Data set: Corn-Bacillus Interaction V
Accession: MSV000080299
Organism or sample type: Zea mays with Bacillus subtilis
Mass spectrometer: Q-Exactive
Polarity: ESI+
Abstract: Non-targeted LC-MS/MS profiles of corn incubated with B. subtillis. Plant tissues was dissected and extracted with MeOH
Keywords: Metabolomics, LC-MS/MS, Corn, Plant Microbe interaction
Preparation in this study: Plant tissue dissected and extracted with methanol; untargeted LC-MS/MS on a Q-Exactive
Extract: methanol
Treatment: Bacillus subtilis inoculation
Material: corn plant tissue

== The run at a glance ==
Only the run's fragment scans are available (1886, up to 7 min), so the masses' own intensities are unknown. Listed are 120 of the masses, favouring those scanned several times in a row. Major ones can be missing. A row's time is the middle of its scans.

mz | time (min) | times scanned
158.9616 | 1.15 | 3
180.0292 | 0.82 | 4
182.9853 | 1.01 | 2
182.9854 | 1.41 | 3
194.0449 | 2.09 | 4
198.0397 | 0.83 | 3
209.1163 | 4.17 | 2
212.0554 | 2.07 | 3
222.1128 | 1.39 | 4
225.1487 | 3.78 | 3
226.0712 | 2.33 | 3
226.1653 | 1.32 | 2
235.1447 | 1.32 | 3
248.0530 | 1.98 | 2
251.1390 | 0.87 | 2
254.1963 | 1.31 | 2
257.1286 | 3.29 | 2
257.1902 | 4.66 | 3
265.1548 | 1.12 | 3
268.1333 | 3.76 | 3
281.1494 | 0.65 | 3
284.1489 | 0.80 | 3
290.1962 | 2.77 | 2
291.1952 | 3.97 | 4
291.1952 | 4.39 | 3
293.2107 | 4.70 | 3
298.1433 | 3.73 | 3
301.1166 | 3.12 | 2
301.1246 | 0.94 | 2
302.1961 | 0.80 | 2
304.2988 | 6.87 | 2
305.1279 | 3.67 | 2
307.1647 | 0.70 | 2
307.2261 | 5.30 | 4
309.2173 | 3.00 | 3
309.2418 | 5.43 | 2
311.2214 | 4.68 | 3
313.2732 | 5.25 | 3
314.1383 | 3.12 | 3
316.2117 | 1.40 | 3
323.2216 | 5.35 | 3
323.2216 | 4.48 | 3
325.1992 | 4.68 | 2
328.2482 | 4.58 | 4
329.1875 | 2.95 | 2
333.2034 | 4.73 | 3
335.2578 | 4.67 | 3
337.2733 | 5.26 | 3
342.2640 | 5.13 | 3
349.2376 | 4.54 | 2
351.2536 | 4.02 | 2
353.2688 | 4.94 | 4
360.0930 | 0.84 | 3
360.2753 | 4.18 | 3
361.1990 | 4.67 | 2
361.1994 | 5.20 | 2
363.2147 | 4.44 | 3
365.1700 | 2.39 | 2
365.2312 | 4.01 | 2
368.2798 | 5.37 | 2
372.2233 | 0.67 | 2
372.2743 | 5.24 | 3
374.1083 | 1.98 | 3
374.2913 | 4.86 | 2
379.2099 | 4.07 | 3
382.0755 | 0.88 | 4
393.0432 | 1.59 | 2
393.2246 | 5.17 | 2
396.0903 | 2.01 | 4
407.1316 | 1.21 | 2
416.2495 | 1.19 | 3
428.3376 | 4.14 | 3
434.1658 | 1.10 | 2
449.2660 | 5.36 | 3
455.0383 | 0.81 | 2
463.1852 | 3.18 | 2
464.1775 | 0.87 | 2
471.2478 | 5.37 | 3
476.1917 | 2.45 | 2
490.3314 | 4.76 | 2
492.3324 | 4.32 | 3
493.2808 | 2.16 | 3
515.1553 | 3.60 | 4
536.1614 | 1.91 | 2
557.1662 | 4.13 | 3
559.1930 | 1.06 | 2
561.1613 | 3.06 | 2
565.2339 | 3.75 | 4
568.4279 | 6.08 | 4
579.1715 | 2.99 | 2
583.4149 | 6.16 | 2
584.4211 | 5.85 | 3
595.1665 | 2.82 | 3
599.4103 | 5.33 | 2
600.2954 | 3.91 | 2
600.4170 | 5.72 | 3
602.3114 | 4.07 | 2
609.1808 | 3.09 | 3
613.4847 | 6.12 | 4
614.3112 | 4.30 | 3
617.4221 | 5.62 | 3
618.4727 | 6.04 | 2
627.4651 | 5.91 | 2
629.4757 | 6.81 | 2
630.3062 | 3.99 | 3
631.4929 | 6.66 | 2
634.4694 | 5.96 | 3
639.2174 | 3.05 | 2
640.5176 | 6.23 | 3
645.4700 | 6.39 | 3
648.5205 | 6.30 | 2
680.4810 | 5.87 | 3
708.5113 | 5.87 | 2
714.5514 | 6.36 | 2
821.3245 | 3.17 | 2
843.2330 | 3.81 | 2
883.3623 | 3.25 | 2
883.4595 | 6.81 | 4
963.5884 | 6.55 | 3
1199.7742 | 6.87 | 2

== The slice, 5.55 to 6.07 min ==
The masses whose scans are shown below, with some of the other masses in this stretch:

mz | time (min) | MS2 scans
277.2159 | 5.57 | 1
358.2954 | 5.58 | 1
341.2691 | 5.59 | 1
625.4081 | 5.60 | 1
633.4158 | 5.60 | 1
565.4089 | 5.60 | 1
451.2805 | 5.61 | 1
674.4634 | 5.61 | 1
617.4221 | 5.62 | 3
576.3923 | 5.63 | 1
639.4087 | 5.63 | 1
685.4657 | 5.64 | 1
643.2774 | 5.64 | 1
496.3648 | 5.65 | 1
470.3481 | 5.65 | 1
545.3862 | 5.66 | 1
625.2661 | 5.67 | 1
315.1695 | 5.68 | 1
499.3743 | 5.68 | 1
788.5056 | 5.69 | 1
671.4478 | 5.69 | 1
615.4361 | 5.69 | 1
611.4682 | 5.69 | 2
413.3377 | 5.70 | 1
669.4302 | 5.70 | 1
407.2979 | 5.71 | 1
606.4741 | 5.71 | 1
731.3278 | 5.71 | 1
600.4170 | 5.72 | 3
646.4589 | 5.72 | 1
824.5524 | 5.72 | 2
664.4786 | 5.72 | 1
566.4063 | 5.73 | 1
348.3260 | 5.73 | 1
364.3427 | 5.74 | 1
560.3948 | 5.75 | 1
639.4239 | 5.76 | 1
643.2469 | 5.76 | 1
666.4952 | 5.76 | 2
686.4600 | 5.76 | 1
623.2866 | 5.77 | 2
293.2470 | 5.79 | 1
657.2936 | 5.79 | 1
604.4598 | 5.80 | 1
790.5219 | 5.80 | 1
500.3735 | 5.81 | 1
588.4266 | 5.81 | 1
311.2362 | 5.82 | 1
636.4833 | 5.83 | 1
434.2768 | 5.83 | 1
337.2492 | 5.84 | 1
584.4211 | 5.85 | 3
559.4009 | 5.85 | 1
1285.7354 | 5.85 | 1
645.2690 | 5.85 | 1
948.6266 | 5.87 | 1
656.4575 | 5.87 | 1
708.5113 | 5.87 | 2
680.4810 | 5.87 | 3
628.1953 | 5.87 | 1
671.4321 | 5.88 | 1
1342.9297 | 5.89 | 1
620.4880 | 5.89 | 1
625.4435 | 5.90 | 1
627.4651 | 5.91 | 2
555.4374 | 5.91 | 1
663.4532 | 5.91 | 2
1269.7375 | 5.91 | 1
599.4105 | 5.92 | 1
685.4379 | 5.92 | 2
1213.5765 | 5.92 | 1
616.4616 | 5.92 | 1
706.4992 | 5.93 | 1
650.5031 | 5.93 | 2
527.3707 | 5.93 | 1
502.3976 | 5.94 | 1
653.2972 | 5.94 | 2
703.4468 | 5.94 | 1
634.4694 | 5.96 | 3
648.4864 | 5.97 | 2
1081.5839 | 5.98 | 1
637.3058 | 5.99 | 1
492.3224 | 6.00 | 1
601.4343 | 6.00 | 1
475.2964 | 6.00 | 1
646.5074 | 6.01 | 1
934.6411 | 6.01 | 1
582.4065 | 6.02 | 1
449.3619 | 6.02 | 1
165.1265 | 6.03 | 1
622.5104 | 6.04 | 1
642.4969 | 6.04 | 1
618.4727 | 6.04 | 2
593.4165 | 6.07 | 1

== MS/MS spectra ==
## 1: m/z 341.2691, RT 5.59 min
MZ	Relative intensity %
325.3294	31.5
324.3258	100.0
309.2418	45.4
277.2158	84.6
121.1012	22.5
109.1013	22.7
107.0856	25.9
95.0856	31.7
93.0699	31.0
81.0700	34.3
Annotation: C20H37O4+; most likely C20H36O4 as [M+H]+. No structure assigned. Confidence 0.97.
Fragment ions: 81.0700 C6H9+; 93.0699 C7H9+; 95.0856 C7H11+; 107.0856 C8H11+; 109.1013 C8H13+; 277.2158 C18H29O2+; 309.2418 C19H33O3+ (loss of CH4O)

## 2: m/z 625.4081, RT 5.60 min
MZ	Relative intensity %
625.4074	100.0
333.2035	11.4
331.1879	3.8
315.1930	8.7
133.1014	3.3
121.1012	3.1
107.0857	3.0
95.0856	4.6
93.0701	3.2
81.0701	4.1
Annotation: Ion formula probably C36H58NaO7+. Confidence 0.60.
Fragment ions: 81.0701 C6H9+; 93.0701 C7H9+; 95.0856 C7H11+; 107.0857 C8H11+; 133.1014 C10H13+; 315.1930 C18H28NaO3+; 331.1879 C18H28NaO4+; 333.2035 C18H30NaO4+; 625.4074 C36H58NaO7+ precursor

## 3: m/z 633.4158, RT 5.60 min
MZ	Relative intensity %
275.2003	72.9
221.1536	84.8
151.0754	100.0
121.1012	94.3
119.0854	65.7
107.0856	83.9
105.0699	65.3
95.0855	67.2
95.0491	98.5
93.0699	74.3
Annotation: C31H62NaO11+; most likely C31H62O11 as [M+Na]+. No structure assigned. This ion alone may not settle the call. Confidence 0.71.
Fragment ions: 93.0699 C7H9+; 95.0491 C6H7O+; 95.0855 C7H11+; 105.0699 C8H9+; 107.0856 C8H11+; 119.0854 C9H11+; 151.0754 C9H11O2+; 221.1536 C14H21O2+; 275.2003 C18H27O2+

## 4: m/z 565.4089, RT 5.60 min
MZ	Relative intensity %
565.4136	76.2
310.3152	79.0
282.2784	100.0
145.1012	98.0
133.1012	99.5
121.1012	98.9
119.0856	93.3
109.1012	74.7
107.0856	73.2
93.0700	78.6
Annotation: Ion formula probably C33H57O7+. Confidence 0.74.
Fragment ions: 93.0700 C7H9+; 107.0856 C8H11+; 109.1012 C8H13+; 119.0856 C9H11+; 133.1012 C10H13+; 145.1012 C11H13+; 565.4136 C33H57O7+ precursor

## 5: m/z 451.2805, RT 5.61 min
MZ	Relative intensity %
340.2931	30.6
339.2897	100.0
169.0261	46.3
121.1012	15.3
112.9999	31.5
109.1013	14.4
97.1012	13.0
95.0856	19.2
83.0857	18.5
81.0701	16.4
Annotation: [M+H]+ of C22H43O7P; a weak lead is CCCCCCCCC=CCCCCCCCC(=O)OCC(O)COP(=O)(O)OC or something close to it. Confidence 0.62. Likely class: Glycerophospholipids.
Fragment ions: 81.0701 C6H9+; 83.0857 C6H11+; 95.0856 C7H11+; 97.1012 C7H13+; 109.1013 C8H13+; 112.9999 CH6O4P+; 169.0261 C4H10O5P+; 339.2897 C21H39O3+ (loss of CH5O4P)

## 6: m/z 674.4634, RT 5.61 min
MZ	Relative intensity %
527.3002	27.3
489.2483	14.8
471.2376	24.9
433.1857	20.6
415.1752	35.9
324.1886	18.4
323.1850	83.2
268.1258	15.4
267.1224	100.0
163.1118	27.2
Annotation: Likely CC(C)(C)c1cc(CCC(=O)OCC(CO)(CO)COC(=O)CCc2cc(C(C)(C)C)c(O)c(C(C)(C)C)c2)cc(C(C)(C)C)c1O (C39H60O8, [M+NH4]+). Confidence 0.75.
Ranked candidates for C39H60O8 [M+NH4]+: CC(C)(C)c1cc(CCC(=O)OCC(CO)(CO)COC(=O)CCc2cc(C(C)(C)C)c(O)c(C(C)(C)C)c2)cc(C(C)(C)C)c1O 0.75; other 0.25
Fragment ions: 163.1118 C11H15O+; 267.1224 C14H19O5+; 323.1850 C18H27O5+; 433.1857 C23H29O8+; 489.2483 C27H37O8+ (loss of C12H27N)

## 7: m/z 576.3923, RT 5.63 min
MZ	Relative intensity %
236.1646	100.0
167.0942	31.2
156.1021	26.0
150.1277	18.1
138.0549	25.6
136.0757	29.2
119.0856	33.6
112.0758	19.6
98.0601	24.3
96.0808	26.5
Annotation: Low-mass fragments fit 156.1021 C8H14NO2+, 150.1277 C10H16N+, 119.0856 C9H11+, 112.0758 C6H10NO+, 98.0601 C5H8NO+, 96.0808 C6H10N+. Formula candidates: C30H58NO7S+ 0.12; C33H54NO7+ 0.10. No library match.

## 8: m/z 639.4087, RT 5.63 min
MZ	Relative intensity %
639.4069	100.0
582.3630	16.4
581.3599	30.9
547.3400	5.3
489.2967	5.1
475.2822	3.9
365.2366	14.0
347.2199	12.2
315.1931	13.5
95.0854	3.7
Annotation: Low-mass fragments fit 95.0854 C7H11+. No formula scored well. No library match.

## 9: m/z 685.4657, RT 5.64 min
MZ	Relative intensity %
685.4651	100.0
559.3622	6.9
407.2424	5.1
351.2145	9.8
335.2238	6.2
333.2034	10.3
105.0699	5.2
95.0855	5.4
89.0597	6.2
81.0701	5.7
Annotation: Ion formula probably C39H66NaO8+. Confidence 0.63.
Fragment ions: 81.0701 C6H9+; 95.0855 C7H11+; 105.0699 C8H9+; 333.2034 C18H30NaO4+; 351.2145 C18H32NaO5+; 685.4651 C39H66NaO8+ precursor

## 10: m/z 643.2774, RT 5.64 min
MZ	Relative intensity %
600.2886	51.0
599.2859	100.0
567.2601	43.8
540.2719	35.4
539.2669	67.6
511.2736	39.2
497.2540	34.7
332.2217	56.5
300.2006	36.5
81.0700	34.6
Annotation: Precursor loses CO2 to 599.2859. Low-mass fragments fit 81.0700 C6H9+. Formula candidates: C35H39N4O8+ 0.14. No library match.

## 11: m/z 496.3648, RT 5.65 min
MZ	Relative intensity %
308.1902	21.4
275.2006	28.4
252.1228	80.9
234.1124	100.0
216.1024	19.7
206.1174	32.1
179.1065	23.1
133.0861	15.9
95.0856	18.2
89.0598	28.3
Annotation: Ion formula probably C28H50NO6+. A better scan would help confirm this. Confidence 0.72.
Fragment ions: 95.0856 C7H11+; 179.1065 C11H15O2+; 206.1174 C12H16NO2+; 216.1024 C13H14NO2+; 234.1124 C13H16NO3+; 252.1228 C13H18NO4+; 275.2006 C18H27O2+

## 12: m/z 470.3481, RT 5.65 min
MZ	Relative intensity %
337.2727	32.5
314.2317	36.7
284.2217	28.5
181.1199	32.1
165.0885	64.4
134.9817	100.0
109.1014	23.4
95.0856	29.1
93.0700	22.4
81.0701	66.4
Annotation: Low-mass fragments fit 109.1014 C8H13+, 95.0856 C7H11+, 93.0700 C7H9+, 81.0701 C6H9+. No formula scored well. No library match.

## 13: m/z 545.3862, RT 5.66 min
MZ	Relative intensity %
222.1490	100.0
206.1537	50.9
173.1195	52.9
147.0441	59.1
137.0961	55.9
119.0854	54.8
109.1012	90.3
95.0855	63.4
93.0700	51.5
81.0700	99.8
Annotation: Low-mass fragments fit 119.0854 C9H11+, 109.1012 C8H13+, 95.0855 C7H11+, 93.0700 C7H9+, 81.0700 C6H9+. No formula scored well. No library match.

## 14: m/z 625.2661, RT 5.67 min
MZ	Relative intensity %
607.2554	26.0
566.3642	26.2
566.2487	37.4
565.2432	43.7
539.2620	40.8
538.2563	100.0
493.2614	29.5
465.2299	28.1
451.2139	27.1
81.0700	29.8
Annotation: Ion formula probably C35H37N4O7+. Confidence 0.59.
Fragment ions: 81.0700 C6H9+; 465.2299 C29H29N4O2+ (loss of C6H8O5); 565.2432 C33H33N4O5+ (loss of C2H4O2); 607.2554 C35H35N4O6+ (loss of H2O)

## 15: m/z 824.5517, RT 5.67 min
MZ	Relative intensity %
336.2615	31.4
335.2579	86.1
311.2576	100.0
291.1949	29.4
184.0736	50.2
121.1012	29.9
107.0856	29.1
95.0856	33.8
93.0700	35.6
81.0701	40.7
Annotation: Low-mass fragments fit 107.0856 C8H11+, 95.0856 C7H11+, 93.0700 C7H9+, 81.0701 C6H9+. No formula scored well. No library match.

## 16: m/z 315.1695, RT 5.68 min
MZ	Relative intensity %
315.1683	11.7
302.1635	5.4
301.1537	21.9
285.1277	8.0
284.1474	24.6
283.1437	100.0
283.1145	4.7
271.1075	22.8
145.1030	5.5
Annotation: Precursor loses CH4O to 283.1437. Formula candidates: C18H23N2O3+ 0.42. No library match.

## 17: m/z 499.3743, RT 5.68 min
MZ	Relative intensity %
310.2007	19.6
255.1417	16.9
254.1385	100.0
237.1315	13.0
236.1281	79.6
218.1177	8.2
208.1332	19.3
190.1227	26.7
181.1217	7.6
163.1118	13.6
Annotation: Ion formula probably C27H51N2O6+. Confidence 0.61.
Fragment ions: 163.1118 C11H15O+; 181.1217 C11H17O2+; 190.1227 C12H16NO+; 208.1332 C12H18NO2+; 218.1177 C13H16NO2+; 236.1281 C13H18NO3+; 254.1385 C13H20NO4+; 310.2007 C17H28NO4+ (loss of C10H23NO2)

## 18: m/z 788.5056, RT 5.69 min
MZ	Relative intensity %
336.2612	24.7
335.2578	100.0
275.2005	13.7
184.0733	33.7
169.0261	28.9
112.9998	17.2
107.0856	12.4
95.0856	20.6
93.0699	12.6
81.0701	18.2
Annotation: Low-mass fragments fit 107.0856 C8H11+, 95.0856 C7H11+, 93.0699 C7H9+, 81.0701 C6H9+. No formula scored well. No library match.

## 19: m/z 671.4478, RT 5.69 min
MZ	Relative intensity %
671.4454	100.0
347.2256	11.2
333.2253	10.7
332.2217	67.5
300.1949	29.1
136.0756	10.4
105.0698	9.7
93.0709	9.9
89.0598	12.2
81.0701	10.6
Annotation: Low-mass fragments fit 105.0698 C8H9+, 89.0598 C4H9O2+, 81.0701 C6H9+. No formula scored well. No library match.

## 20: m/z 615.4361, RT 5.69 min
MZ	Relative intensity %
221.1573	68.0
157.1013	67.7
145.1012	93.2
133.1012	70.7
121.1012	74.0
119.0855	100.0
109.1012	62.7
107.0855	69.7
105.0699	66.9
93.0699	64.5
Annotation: Ion formula probably C41H59O4+. Confidence 0.64.
Fragment ions: 93.0699 C7H9+; 105.0699 C8H9+; 107.0855 C8H11+; 109.1012 C8H13+; 119.0855 C9H11+; 133.1012 C10H13+; 145.1012 C11H13+; 157.1013 C12H13+

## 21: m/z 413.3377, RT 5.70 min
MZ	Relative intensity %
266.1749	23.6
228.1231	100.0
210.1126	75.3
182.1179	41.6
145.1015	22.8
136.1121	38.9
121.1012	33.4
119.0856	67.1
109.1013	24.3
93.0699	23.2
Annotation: Ion formula probably C23H45N2O4+. Confidence 0.78.
Fragment ions: 93.0699 C7H9+; 109.1013 C8H13+; 119.0856 C9H11+; 136.1121 C9H14N+; 145.1015 C11H13+; 182.1179 C10H16NO2+; 210.1126 C11H16NO3+; 228.1231 C11H18NO4+ (loss of C12H27N)

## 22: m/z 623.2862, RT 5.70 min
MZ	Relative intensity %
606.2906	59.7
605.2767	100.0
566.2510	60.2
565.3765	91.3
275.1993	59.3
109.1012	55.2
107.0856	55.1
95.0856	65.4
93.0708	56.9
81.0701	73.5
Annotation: C36H39N4O6+; most likely C36H38N4O6 as [M+H]+. No structure assigned. A better scan would help confirm this. Confidence 0.74.
Fragment ions: 81.0701 C6H9+; 93.0708 C7H9+; 95.0856 C7H11+; 107.0856 C8H11+; 109.1012 C8H13+; 566.2510 C35H36NO6+ (loss of CH3N3); 605.2767 C36H37N4O5+ (loss of H2O)

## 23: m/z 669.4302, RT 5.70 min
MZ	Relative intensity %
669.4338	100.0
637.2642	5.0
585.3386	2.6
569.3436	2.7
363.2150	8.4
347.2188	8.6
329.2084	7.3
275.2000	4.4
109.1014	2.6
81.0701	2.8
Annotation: Low-mass fragments fit 109.1014 C8H13+, 81.0701 C6H9+. No formula scored well. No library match.

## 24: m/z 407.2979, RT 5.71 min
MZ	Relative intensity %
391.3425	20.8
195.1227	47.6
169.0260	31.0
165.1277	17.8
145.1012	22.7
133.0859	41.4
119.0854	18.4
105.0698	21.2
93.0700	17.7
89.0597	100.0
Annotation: Low-mass fragments fit 165.1277 C11H17O+, 145.1012 C11H13+, 119.0854 C9H11+, 105.0698 C8H9+, 93.0700 C7H9+, 89.0597 C4H9O2+. No formula scored well. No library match.

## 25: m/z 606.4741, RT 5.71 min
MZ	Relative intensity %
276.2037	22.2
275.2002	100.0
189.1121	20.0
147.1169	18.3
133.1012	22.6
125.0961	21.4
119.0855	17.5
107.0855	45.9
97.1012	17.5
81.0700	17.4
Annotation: Formula candidates: C36H64NO6+ 0.57. If C36H64NO6+: assigned product ions: 275.2002 C18H27O2+, 189.1121 C9H17O4+, 147.1169 C11H15+, 133.1012 C10H13+, 125.0961 C8H13O+, 119.0855 C9H11+, 107.0855 C8H11+, 97.1012 C7H13+, 81.0700 C6H9+. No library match.

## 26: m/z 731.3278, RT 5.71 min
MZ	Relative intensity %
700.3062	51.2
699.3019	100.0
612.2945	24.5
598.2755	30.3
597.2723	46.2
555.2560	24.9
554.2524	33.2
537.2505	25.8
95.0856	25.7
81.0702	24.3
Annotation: Precursor loses CH4O to 699.3019. Low-mass fragments fit 95.0856 C7H11+, 81.0702 C6H9+. No formula scored well. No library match.

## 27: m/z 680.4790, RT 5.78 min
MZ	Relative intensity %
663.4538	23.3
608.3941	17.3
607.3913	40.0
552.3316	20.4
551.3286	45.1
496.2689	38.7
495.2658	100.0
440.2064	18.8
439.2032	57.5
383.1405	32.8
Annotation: Likely Tris(2,4-di-tert-butylphenyl)phosphate, CC(C)(C)c1ccc(OP(=O)(Oc2ccc(C(C)(C)C)cc2C(C)(C)C)Oc2ccc(C(C)(C)C)cc2C(C)(C)C)c(C(C)(C)C)c1 (C42H63O4P, [M+NH4]+). Confidence 0.83. Likely class: Organic phosphoric acids and derivatives.
Ranked candidates for C42H63O4P [M+NH4]+: Tris(2,4-di-tert-butylphenyl)phosphate, CC(C)(C)c1ccc(OP(=O)(Oc2ccc(C(C)(C)C)cc2C(C)(C)C)Oc2ccc(C(C)(C)C)cc2C(C)(C)C)c(C(C)(C)C)c1 0.83; other 0.17
Fragment ions: 383.1405 C22H24O4P+; 439.2032 C26H32O4P+; 495.2658 C30H40O4P+ (loss of C12H27N); 551.3286 C34H48O4P+ (loss of C8H19N); 607.3913 C38H56O4P+ (loss of C4H11N); 663.4538 C42H64O4P+ (loss of NH3)

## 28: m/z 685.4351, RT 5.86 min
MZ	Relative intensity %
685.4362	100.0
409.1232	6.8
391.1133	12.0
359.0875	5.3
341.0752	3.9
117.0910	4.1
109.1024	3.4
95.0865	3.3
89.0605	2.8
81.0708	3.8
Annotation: Appears at about the same time as scan 27, and the two masses fit one molecule, C42H63O4P, as [M+NH4]+ there and [M+Na]+ here. So this ion is probably C42H63NaO4P+.

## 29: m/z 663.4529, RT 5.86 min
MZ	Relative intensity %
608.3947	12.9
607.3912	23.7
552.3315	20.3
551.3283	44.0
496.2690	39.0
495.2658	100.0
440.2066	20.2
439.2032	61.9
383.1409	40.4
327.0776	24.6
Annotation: Appears at about the same time as scan 27, and the two masses fit one molecule, C42H63O4P, as [M+NH4]+ there and [M+H]+ here. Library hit: Tris(2,4-di-tert-butylphenyl)phosphate; C42H63O4P; [M+H]+; CC(C)(C)c1cc(C(C)(C)C)ccc1OP(=O)(Oc1ccc(C(C)(C)C)cc1C(C)(C)C)Oc1ccc(C(C)(C)C)cc1C(C)(C)C. (Organic phosphoric acids and derivatives).
Fragment ions: 327.0776 C18H16O4P+; 383.1409 C22H24O4P+; 439.2032 C26H32O4P+; 495.2658 C30H40O4P+ (loss of C12H24); 551.3283 C34H48O4P+ (loss of C8H16); 607.3912 C38H56O4P+ (loss of C4H8)

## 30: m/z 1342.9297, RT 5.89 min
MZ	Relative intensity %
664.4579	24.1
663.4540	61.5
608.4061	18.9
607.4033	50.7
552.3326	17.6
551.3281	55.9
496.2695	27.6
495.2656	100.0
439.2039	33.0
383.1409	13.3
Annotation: Comes out with scan 27, and the two masses fit one molecule, C42H63O4P, as [M+NH4]+ there and [2M+NH4]+ here. The ion is then C84H130NO8P2+.

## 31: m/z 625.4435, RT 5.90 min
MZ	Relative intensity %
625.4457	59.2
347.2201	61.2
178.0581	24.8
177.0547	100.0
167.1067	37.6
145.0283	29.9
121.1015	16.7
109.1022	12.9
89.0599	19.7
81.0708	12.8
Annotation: C37H62NaO6+; most likely C37H62O6 as [M+Na]+. No structure assigned. Confidence 0.70.
Fragment ions: 81.0708 C6H9+; 109.1022 C8H13+; 145.0283 C9H5O2+; 167.1067 C10H15O2+; 177.0547 C10H9O3+; 625.4457 C37H62NaO6+ precursor

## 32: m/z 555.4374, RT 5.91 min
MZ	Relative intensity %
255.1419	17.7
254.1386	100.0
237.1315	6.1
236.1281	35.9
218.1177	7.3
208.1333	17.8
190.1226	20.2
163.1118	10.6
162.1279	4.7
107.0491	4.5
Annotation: Ion formula probably C31H59N2O6+. Confidence 0.57.
Fragment ions: 107.0491 C7H7O+; 162.1279 C11H16N+; 163.1118 C11H15O+; 190.1226 C12H16NO+; 208.1333 C12H18NO2+; 218.1177 C13H16NO2+; 236.1281 C13H18NO3+; 254.1386 C13H20NO4+

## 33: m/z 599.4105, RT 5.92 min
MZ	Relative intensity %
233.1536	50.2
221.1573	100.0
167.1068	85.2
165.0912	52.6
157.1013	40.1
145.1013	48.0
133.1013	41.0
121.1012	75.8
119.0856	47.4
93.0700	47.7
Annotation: Ion formula probably C40H55O4+. Confidence 0.76.
Fragment ions: 93.0700 C7H9+; 119.0856 C9H11+; 133.1013 C10H13+; 145.1013 C11H13+; 157.1013 C12H13+; 165.0912 C10H13O2+; 167.1068 C10H15O2+; 233.1536 C15H21O2+

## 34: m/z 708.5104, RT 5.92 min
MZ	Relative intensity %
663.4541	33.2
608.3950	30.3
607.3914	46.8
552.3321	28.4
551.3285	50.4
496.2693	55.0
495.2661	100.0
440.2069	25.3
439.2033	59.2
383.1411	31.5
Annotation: Precursor loses C2H7N to 663.4541. Formula candidates: C37H76NO7P2+ 0.16. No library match.

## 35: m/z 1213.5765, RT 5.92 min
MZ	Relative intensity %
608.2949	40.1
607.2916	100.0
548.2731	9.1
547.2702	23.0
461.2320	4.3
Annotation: Ion formula probably C72H77N8O10+. Some main peaks are unassigned, so the spectrum may be mixed.

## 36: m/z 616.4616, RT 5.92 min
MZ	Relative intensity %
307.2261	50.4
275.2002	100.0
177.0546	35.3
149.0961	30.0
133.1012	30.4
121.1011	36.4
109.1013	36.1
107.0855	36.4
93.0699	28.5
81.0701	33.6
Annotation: Low-mass fragments fit 149.0961 C10H13O+, 133.1012 C10H13+, 109.1013 C8H13+, 107.0855 C8H11+, 93.0699 C7H9+, 81.0701 C6H9+. Formula candidates: C34H66NO6S+ 0.27. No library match.

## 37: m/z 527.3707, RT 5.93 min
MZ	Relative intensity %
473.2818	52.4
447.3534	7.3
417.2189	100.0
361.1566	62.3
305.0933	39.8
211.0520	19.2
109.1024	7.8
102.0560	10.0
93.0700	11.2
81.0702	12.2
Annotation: Ion formula probably C33H51O5+. A better scan would help confirm this. Some main peaks are unassigned, so the spectrum may be mixed.

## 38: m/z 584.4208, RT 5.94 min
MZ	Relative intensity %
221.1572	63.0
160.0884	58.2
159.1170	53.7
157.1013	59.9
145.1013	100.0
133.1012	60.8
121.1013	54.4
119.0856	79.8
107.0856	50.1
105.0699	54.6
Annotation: Low-mass fragments fit 159.1170 C12H15+, 157.1013 C12H13+, 145.1013 C11H13+, 133.1012 C10H13+, 119.0856 C9H11+, 107.0856 C8H11+, 105.0699 C8H9+. No formula scored well. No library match.

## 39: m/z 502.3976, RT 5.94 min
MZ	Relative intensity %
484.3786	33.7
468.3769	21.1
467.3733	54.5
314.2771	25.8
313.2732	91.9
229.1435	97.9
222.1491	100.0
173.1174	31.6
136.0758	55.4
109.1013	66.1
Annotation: Low-mass fragments fit 173.1174 C9H17O3+, 136.0758 C8H10NO+, 109.1013 C8H13+. No formula scored well. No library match.

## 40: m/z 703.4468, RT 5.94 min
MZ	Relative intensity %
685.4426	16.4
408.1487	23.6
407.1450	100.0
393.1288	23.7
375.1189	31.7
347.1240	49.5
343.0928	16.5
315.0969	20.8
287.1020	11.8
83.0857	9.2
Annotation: Low-mass fragments fit 83.0857 C6H11+. No formula scored well. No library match.

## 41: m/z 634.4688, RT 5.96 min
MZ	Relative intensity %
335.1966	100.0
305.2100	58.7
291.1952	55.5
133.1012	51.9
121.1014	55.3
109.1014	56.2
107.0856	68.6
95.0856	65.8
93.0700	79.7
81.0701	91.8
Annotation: Ion formula probably C37H64NO7+. This ion alone may not settle the call. Confidence 0.62.
Fragment ions: 81.0701 C6H9+; 93.0700 C7H9+; 95.0856 C7H11+; 107.0856 C8H11+; 109.1014 C8H13+; 133.1012 C10H13+; 291.1952 C18H27O3+; 305.2100 C19H29O3+

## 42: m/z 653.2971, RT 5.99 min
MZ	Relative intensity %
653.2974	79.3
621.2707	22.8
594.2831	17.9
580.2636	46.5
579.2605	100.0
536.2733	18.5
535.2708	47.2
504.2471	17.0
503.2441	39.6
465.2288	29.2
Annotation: C37H41N4O7+; most likely C37H40N4O7 as [M+H]+. No structure assigned. Confidence 0.77.
Ranked candidates for C37H40N4O7 [M+H]+: C=Cc1c2[nH]c(c1C)C=C1N=C(C(=C(O)C(=O)OC)C3=NC(=CC4=NC(=C2)C(C)=C4CC)C(C)=C3C(=O)OC)C(CCC(=O)OC)C1C 0.13; other 0.87
Fragment ions: 579.2605 C34H35N4O5+ (loss of C3H6O2); 621.2707 C36H37N4O6+ (loss of CH4O); 653.2974 C37H41N4O7+ precursor

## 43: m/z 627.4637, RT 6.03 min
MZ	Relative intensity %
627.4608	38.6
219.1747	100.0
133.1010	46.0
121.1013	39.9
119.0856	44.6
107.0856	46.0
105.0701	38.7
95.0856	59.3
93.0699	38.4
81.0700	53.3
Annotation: Ion formula probably C39H63O6+. A better scan would help confirm this. Confidence 0.57.
Fragment ions: 81.0700 C6H9+; 93.0699 C7H9+; 95.0856 C7H11+; 105.0701 C8H9+; 107.0856 C8H11+; 119.0856 C9H11+; 133.1010 C10H13+; 219.1747 C15H23O+; 627.4608 C39H63O6+ precursor

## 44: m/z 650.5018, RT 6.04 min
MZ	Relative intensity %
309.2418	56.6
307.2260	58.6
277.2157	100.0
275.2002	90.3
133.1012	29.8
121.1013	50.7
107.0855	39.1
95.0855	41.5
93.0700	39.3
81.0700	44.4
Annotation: Ion formula probably C38H68NO7+. A better scan would help confirm this. Confidence 0.63.
Fragment ions: 81.0700 C6H9+; 93.0700 C7H9+; 95.0855 C7H11+; 107.0855 C8H11+; 133.1012 C10H13+; 275.2002 C18H27O2+; 277.2157 C18H29O2+; 307.2260 C19H31O3+; 309.2418 C19H33O3+

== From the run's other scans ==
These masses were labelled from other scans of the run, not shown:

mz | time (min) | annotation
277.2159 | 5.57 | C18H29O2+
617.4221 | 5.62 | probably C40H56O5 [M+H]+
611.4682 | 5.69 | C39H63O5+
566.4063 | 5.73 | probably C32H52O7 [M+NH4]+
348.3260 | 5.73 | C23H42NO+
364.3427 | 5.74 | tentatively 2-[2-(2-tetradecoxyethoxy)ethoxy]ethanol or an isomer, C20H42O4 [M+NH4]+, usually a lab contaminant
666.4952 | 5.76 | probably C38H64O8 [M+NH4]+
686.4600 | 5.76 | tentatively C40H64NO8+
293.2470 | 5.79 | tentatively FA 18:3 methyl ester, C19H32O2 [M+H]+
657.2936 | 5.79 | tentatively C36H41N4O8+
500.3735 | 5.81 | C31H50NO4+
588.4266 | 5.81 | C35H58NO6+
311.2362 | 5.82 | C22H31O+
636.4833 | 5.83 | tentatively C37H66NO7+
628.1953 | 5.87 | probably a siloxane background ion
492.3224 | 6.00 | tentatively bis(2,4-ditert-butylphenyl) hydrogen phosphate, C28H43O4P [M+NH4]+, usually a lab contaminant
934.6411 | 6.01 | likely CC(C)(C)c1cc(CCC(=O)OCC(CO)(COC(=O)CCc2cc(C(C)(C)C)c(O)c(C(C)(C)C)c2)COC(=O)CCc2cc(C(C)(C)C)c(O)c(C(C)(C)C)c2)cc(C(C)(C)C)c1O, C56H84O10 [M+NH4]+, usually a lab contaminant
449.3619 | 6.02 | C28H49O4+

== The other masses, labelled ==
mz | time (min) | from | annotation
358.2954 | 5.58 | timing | probably [M+NH4]+ of the molecule that gives 341.2691 (C20H36O4)
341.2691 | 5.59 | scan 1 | probably C20H36O4 [M+H]+
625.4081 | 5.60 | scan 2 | tentatively C36H58NaO7+
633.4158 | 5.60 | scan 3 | probably C31H62O11 [M+Na]+
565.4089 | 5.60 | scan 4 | tentatively C33H57O7+
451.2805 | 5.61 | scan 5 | tentatively CCCCCCCCC=CCCCCCCCC(=O)OCC(O)COP(=O)(O)OC or an isomer, C22H43O7P [M+H]+
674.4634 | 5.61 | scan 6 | likely CC(C)(C)c1cc(CCC(=O)OCC(CO)(CO)COC(=O)CCc2cc(C(C)(C)C)c(O)c(C(C)(C)C)c2)cc(C(C)(C)C)c1O, C39H60O8 [M+NH4]+, usually a lab contaminant
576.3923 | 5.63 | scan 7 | no label
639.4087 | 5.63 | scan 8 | no label
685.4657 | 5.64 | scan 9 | tentatively C39H66NaO8+
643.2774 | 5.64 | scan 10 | no label
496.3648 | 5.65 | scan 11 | tentatively C28H50NO6+
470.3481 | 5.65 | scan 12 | no label
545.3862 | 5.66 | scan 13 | no label
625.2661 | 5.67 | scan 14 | tentatively C35H37N4O7+
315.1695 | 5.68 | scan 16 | no label
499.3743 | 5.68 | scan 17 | tentatively C27H51N2O6+
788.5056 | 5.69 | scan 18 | no label
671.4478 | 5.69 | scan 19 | no label
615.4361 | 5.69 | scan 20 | tentatively C41H59O4+
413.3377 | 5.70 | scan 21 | tentatively C23H45N2O4+
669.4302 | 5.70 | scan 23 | no label
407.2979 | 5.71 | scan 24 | no label
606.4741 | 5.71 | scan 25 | no label
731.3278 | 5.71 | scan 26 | no label
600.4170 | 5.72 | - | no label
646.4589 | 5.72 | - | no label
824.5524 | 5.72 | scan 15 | no label
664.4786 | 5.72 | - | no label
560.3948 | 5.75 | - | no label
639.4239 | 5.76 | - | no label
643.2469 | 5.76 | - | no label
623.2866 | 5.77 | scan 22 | probably C36H38N4O6 [M+H]+
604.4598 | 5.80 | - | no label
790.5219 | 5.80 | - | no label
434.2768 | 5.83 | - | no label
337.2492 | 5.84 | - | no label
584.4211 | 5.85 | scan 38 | no label
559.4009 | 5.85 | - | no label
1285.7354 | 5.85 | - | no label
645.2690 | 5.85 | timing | probably [M+Na]+ of the molecule that gives 623.2866 (C36H38N4O6)
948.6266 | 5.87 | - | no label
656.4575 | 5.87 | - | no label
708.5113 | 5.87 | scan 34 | no label
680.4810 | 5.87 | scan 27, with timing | probably [M+NH4]+ of the molecule that gives 663.4532 (putatively Tris(2,4-di-tert-butylphenyl)phosphate), usually a lab contaminant
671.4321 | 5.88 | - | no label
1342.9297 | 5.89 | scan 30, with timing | probably [2M+NH4]+ of the molecule that gives 663.4532 (putatively Tris(2,4-di-tert-butylphenyl)phosphate), usually a lab contaminant
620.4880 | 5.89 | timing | probably [M+NH4]+ of the molecule that gives 625.4435 (C37H62O6)
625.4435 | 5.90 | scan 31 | probably C37H62O6 [M+Na]+
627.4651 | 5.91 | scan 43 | tentatively C39H63O6+
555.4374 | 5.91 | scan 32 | tentatively C31H59N2O6+
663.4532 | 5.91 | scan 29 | putatively Tris(2,4-di-tert-butylphenyl)phosphate, C42H63O4P [M+H]+, usually a lab contaminant
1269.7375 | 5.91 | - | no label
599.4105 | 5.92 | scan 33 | tentatively C40H55O4+
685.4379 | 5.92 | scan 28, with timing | probably [M+Na]+ of the molecule that gives 663.4532 (putatively Tris(2,4-di-tert-butylphenyl)phosphate), usually a lab contaminant
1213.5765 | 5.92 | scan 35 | tentatively C72H77N8O10+ (the spectrum may be mixed)
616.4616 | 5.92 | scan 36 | no label
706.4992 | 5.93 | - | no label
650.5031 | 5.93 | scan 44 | tentatively C38H68NO7+
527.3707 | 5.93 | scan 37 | tentatively C33H51O5+ (the spectrum may be mixed)
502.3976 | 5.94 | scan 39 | no label
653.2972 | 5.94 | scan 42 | probably C37H40N4O7 [M+H]+
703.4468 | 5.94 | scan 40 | no label
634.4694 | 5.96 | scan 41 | tentatively C37H64NO7+
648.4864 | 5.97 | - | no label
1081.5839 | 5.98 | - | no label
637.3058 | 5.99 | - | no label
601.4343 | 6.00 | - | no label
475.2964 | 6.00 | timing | probably [M+H]+ of the molecule that gives 492.3224 (C28H43O4P), usually a lab contaminant
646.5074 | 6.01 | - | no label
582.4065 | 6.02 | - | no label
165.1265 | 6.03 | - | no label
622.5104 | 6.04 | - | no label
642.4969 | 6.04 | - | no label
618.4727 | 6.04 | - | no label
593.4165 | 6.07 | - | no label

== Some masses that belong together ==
- At 5.59 min, 2 masses probably come from one molecule, C20H36O4: 341.2691 [M+H]+ and 358.2954 [M+NH4]+.
- At 5.77 min, 2 masses probably come from one molecule, C36H38N4O6: 623.2866 [M+H]+ and 645.2690 [M+Na]+.
- At 5.90 min, 2 masses probably come from one molecule, C37H62O6: 625.4435 [M+Na]+ and 620.4880 [M+NH4]+.
- At 5.91 min, 4 masses probably come from one molecule, putatively Tris(2,4-di-tert-butylphenyl)phosphate (C42H63O4P), usually a lab contaminant: 663.4532 [M+H]+, 685.4379 [M+Na]+, 680.4810 [M+NH4]+ and 1342.9297 [2M+NH4]+.
- At 6.00 min, 2 masses probably come from one molecule, tentatively bis(2,4-ditert-butylphenyl) hydrogen phosphate (C28H43O4P), usually a lab contaminant: 492.3224 [M+NH4]+ and 475.2964 [M+H]+.